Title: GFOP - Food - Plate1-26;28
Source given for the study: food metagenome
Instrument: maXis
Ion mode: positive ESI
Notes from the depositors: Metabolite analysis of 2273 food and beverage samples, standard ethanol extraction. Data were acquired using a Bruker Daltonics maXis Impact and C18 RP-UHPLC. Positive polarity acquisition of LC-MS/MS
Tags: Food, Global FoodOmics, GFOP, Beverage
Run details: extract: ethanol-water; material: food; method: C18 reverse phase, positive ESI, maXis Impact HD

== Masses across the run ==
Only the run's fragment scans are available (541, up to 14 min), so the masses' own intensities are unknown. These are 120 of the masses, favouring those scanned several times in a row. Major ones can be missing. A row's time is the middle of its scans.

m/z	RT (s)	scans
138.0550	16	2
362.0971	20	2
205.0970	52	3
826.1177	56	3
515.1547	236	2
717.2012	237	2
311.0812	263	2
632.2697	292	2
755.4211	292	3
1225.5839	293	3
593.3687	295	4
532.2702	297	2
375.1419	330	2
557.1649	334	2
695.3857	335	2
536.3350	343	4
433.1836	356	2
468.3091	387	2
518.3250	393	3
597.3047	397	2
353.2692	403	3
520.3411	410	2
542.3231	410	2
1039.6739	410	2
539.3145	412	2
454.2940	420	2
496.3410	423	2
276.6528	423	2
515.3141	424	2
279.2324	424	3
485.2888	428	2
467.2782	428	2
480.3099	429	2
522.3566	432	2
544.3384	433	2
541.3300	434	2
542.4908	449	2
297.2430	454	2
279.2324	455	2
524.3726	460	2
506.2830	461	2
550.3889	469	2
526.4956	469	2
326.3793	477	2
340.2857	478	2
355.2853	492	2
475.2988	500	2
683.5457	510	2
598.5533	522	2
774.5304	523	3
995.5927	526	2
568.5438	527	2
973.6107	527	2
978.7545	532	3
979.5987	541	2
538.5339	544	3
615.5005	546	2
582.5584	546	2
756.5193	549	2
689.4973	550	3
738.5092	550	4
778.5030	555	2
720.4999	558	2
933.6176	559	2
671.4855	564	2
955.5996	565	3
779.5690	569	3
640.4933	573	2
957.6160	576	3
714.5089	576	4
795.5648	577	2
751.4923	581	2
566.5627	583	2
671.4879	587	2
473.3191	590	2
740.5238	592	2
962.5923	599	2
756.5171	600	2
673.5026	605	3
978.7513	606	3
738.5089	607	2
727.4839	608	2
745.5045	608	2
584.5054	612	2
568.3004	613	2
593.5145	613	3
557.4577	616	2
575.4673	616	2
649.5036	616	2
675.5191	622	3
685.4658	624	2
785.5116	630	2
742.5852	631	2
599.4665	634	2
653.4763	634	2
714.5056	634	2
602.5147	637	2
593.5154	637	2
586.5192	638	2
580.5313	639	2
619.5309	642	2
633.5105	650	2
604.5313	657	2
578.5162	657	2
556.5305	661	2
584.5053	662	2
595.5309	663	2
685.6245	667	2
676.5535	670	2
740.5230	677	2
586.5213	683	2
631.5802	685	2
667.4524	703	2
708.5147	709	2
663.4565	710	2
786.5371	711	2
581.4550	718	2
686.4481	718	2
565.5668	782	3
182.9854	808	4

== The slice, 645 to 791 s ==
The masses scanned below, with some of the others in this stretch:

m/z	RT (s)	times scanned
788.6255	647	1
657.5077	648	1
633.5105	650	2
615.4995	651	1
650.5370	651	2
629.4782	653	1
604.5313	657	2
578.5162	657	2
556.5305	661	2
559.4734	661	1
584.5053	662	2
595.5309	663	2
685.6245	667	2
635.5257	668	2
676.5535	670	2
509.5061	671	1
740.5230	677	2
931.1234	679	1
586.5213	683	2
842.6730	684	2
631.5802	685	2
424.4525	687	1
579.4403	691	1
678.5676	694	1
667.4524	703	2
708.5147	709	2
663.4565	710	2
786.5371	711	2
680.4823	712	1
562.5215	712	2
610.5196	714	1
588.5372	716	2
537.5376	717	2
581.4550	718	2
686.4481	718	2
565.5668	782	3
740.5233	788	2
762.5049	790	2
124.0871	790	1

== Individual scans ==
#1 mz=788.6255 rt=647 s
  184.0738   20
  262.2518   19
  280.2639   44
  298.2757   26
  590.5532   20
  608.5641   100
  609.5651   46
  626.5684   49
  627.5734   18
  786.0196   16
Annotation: Tentatively the lipid HexCer 38:1;O4 (C44H85NO10, [M+H]+). Confidence 0.62.
Peak assignments:
- 626.5684: C42H74O3+•
- 608.5641: C38H74NO4+ (C6H12O6 lost)
- 590.5532: C38H72NO3+ (C6H14O7 lost)
- 298.2757: C18H36NO2+
- 280.2639: C18H34NO+

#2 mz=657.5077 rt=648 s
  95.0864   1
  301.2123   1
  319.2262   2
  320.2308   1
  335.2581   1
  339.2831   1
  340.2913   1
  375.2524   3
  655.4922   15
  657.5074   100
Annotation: Composition C39H70NaO6+; not identified further.

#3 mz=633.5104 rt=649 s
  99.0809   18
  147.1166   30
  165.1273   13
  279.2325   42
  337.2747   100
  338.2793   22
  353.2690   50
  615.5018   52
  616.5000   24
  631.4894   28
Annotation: Ion C39H69O6+, likely [M+H]+ of C39H68O6; structure open. Confidence 0.97. Class: Glycerolipids.
Peak assignments:
- 615.5018: C39H67O5+ (H2O lost)
- 353.2690: C21H37O4+
- 337.2747: C21H37O3+
- 279.2325: C18H31O2+
- 165.1273: C11H17O+
- 147.1166: C11H15+
- 99.0809: C6H11O+

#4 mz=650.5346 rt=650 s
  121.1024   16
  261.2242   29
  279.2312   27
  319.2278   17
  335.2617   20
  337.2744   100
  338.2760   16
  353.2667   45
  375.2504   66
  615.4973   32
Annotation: Comes out with scan 3, and together they fit one molecule, C39H68O6, as [M+H]+ there and [M+NH4]+ here. That would make the ion C39H72NO6+.
Peak assignments:
- 615.4973: C39H67O5+ (H2O + NH3 lost)
- 337.2744: C21H37O3+
- 335.2617: C24H33N+•
- 319.2278: C20H31O3+
- 279.2312: C18H31O2+
- 121.1024: C9H13+

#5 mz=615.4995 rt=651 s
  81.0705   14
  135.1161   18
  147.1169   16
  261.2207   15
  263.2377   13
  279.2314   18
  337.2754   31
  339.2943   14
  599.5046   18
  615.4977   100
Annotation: Elutes with scan 3, and together they fit one molecule, C39H68O6, as [M+H]+ there and [M+H-H2O]+ here. That would make the ion C39H67O5+.
Peak assignments:
- 615.4977: C39H67O5+ (precursor)
- 337.2754: C21H37O3+
- 279.2314: C18H31O2+
- 263.2377: C18H31O+
- 261.2207: C18H29O+
- 147.1169: C11H15+
- 81.0705: C6H9+

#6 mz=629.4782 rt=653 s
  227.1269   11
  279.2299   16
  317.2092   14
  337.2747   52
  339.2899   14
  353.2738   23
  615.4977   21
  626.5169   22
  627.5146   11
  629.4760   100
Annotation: Ion formula probably C37H66NaO6+.
Peak assignments:
- 629.4760: C37H66NaO6+ (precursor)
- 339.2899: C21H39O3+
- 337.2747: C21H37O3+
- 317.2092: C18H30NaO3+
- 279.2299: C16H32NaO2+
- 227.1269: C10H20NaO4+

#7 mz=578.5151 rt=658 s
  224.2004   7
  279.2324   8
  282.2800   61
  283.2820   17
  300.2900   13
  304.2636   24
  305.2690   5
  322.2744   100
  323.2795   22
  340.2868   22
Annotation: Tentatively the lipid Cer 34:0;O3 (C34H69NO4, [M+Na]+). This ion alone may not settle the call. Confidence 0.67.
Peak assignments:
- 340.2868: C20H38NO3+
- 322.2744: C18H37NNaO2+
- 300.2900: C18H38NO2+
- 282.2800: C18H36NO+
- 279.2324: C18H31O2+

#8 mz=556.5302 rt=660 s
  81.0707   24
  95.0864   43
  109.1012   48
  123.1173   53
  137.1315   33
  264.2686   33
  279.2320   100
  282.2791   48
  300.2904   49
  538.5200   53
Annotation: Elutes with scan 7, and the two masses fit one molecule, C34H69NO4, as [M+Na]+ there and [M+H]+ here. Tentatively the lipid Cer 34:0;O3 (C34H69NO4, [M+H]+). Confidence 0.53.
Peak assignments:
- 538.5200: C34H68NO3+ (H2O lost)
- 300.2904: C18H38NO2+
- 282.2791: C18H36NO+
- 279.2320: C18H31O2+
- 264.2686: C18H34N+
- 123.1173: C9H15+
- 109.1012: C8H13+
- 95.0864: C7H11+
- 81.0707: C6H9+

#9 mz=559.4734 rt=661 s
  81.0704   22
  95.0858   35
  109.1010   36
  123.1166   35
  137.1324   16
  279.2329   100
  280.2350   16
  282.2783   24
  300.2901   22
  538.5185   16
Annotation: Composition C36H63O4+; not identified further. Confidence 0.91.
Peak assignments:
- 279.2329: C18H31O2+
- 137.1324: C10H17+
- 123.1166: C9H15+
- 109.1010: C8H13+
- 95.0858: C7H11+
- 81.0704: C6H9+

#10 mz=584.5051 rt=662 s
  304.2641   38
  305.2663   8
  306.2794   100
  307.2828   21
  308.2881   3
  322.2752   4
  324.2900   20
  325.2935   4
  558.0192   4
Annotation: Ion C38H66NO3+, likely [M+H]+ of C38H65NO3; structure open. Confidence 0.84. Class: Fatty Acyls.
Peak assignments:
- 324.2900: C20H38NO2+
- 322.2752: C20H36NO2+
- 306.2794: C20H36NO+
- 304.2641: C20H34NO+
Candidates for C38H65NO3 [M+H]+, with the chance of each:
- CCC=CCC=CCC=CCCCCCCCC(=O)NCCOC(=O)CCCCCCCC=CCC=CCCCCC (in silico) (0.11)
- other (0.89)

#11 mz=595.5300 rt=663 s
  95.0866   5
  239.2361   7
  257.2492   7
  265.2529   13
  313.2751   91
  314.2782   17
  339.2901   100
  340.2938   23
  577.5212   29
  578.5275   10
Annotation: Ion formula probably C37H71O5+.
Peak assignments:
- 577.5212: C37H69O4+ (H2O lost)
- 339.2901: C21H39O3+
- 313.2751: C19H37O3+
- 265.2529: C18H33O+
- 257.2492: C16H33O2+
- 239.2361: C16H31O+
- 95.0866: C7H11+

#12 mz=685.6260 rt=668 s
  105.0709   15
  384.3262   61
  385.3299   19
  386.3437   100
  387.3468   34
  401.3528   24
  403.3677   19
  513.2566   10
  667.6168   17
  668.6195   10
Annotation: Ion formula probably C44H81N2O3+. Confidence 0.59.
Peak assignments:
- 668.6195: C44H80N2O2+•
- 667.6168: C44H79N2O2+ (H2O lost)
- 403.3677: C26H47N2O+
- 401.3528: C26H45N2O+
- 386.3437: C26H44NO+
- 384.3262: C26H42NO+
- 105.0709: C8H9+
Candidates for C44H80N2O3 [M+H]+, with the chance of each:
- CCCCCCCCCCCCCCCCCC(=O)NCc1cccc(CNC(=O)CCCCCCCCCCC(O)CCCCCC)c1 (0.26)
- other (0.74)

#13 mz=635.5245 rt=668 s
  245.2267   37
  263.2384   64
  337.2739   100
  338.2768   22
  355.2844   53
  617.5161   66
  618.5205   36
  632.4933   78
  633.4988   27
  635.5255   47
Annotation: Ion C39H71O6+, likely [M+H]+ of C39H70O6; structure open. Confidence 0.97.
Peak assignments:
- 635.5255: C39H71O6+ (precursor)
- 618.5205: C39H70O5+•
- 617.5161: C39H69O5+ (H2O lost)
- 355.2844: C21H39O4+
- 337.2739: C21H37O3+
- 263.2384: C18H31O+
- 245.2267: C18H29+

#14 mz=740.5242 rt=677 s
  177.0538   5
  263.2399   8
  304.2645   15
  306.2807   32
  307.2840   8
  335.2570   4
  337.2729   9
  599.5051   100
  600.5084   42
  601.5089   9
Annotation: Level 3: PE 36:4 | C41H74NO8P | [M+H]+. Sum composition; the individual chains are not resolved.
Peak assignments:
- 599.5051: C39H67O4+ (C2H8NO4P lost)
- 337.2729: C21H37O3+
- 306.2807: C20H36NO+
- 304.2645: C20H34NO+

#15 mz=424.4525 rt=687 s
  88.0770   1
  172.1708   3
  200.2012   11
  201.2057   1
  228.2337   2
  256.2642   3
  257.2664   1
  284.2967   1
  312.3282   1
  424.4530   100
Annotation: Ion C28H58NO+, likely [M+H]+ of C28H57NO; structure open. Confidence 0.98. Class: Fatty Acyls.
Peak assignments:
- 424.4530: C28H58NO+ (precursor)
- 312.3282: C20H42NO+ (C8H16 lost)
- 284.2967: C18H38NO+ (C10H20 lost)
- 256.2642: C16H34NO+ (C12H24 lost)
- 228.2337: C14H30NO+ (C14H28 lost)
- 200.2012: C12H26NO+
- 172.1708: C10H22NO+
Candidates for C28H57NO [M+H]+, with the chance of each:
- N-hexadecyldodecanamide, CCCCCCCCCCCCCCCCNC(=O)CCCCCCCCCCC (0.46)
- N-dodecylhexadecanamide, CCCCCCCCCCCCCCCC(=O)NCCCCCCCCCCCC (0.14)
- N-octadecyldecanamide, CCCCCCCCCCCCCCCCCCNC(=O)CCCCCCCCC (0.07)
- N-octylicosanamide, CCCCCCCCCCCCCCCCCCCC(=O)NCCCCCCCC (0.04)
- N-tetradecyltetradecanamide, CCCCCCCCCCCCCCNC(=O)CCCCCCCCCCCCC (0.03)
- other (0.26)

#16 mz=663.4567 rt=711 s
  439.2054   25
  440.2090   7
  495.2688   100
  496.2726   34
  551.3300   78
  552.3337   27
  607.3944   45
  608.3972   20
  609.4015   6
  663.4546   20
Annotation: Tris(2,4-di-tert-butylphenyl)phosphate, C42H63O4P, [M+H]+, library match (level 2). SMILES CC(C)(C)c1ccc(OP(=O)(Oc2ccc(C(C)(C)C)cc2C(C)(C)C)Oc2ccc(C(C)(C)C)cc2C(C)(C)C)c(C(C)(C)C)c1 No standard was run, so an isomer is possible.
Peak assignments:
- 663.4546: C42H64O4P+ (precursor)
- 607.3944: C38H56O4P+ (C4H8 lost)
- 551.3300: C34H48O4P+ (C8H16 lost)
- 495.2688: C30H40O4P+ (C12H24 lost)
- 439.2054: C26H32O4P+

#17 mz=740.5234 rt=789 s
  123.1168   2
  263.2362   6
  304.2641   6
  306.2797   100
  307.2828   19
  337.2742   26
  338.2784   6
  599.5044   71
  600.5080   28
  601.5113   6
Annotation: PE 36:4, C41H74NO8P, [M+H]+; phosphatidylethanolamine by its class-specific fragments. Sum composition; the individual chains are not resolved.
Peak assignments:
- 599.5044: C39H67O4+ (C2H8NO4P lost)
- 337.2742: C21H37O3+
- 306.2797: C20H36NO+
- 304.2641: C20H34NO+
- 263.2362: C18H31O+

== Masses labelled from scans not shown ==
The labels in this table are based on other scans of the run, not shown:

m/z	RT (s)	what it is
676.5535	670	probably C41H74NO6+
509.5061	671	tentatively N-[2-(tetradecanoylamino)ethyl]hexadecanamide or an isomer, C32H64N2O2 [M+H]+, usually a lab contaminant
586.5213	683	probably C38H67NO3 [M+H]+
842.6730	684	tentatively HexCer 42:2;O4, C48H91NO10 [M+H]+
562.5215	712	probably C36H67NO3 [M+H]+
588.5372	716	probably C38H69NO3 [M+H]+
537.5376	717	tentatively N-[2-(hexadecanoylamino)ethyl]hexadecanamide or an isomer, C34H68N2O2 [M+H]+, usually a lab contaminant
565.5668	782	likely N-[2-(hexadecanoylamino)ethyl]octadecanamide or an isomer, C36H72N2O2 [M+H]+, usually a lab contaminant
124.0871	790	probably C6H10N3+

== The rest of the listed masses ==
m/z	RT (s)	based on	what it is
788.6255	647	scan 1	tentatively HexCer 38:1;O4, C44H85NO10 [M+H]+
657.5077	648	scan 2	probably C39H70NaO6+
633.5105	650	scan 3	probably C39H68O6 [M+H]+
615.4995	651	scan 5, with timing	probably [M+H-H2O]+ of the molecule that gives 633.5105 (C39H68O6)
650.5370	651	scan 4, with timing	probably [M+NH4]+ of the molecule that gives 633.5105 (C39H68O6)
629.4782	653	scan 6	tentatively C37H66NaO6+
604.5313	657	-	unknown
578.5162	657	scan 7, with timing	probably [M+Na]+ of the molecule that gives 556.5305 (tentatively Cer 34:0;O3)
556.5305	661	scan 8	tentatively Cer 34:0;O3, C34H69NO4 [M+H]+
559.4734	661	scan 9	C36H63O4+
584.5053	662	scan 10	probably C38H65NO3 [M+H]+
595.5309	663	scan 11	tentatively C37H71O5+
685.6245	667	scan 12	tentatively C44H81N2O3+
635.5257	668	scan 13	probably C39H70O6 [M+H]+
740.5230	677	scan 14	PE 36:4, C41H74NO8P [M+H]+
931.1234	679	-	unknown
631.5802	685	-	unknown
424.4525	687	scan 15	probably C28H57NO [M+H]+
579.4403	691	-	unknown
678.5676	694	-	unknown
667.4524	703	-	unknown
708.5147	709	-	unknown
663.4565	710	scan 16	putatively Tris(2,4-di-tert-butylphenyl)phosphate, C42H63O4P [M+H]+, usually a lab contaminant
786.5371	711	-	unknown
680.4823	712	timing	probably [M+NH4]+ of the molecule that gives 663.4565 (putatively Tris(2,4-di-tert-butylphenyl)phosphate), usually a lab contaminant
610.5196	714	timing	probably [M+Na]+ of the molecule that gives 588.5372 (C38H69NO3)
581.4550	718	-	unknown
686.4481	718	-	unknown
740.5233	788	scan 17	PE 36:4, C41H74NO8P [M+H]+
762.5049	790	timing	probably [M+Na]+ of the molecule that gives 740.5233 (PE 36:4)

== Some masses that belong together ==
- At 650 s, 3 masses probably come from one molecule, C39H68O6: 633.5105 [M+H]+, 650.5370 [M+NH4]+ and 615.4995 [M+H-H2O]+.
- At 661 s, 2 masses probably come from one molecule, tentatively Cer 34:0;O3 (C34H69NO4): 556.5305 [M+H]+ and 578.5162 [M+Na]+.
- At 710 s, 2 masses probably come from one molecule, putatively Tris(2,4-di-tert-butylphenyl)phosphate (C42H63O4P), usually a lab contaminant: 663.4565 [M+H]+ and 680.4823 [M+NH4]+.
- At 716 s, 2 masses probably come from one molecule, C38H69NO3: 588.5372 [M+H]+ and 610.5196 [M+Na]+.
- At 788 s, 2 masses probably come from one molecule, PE 36:4 (C41H74NO8P): 740.5233 [M+H]+ and 762.5049 [M+Na]+.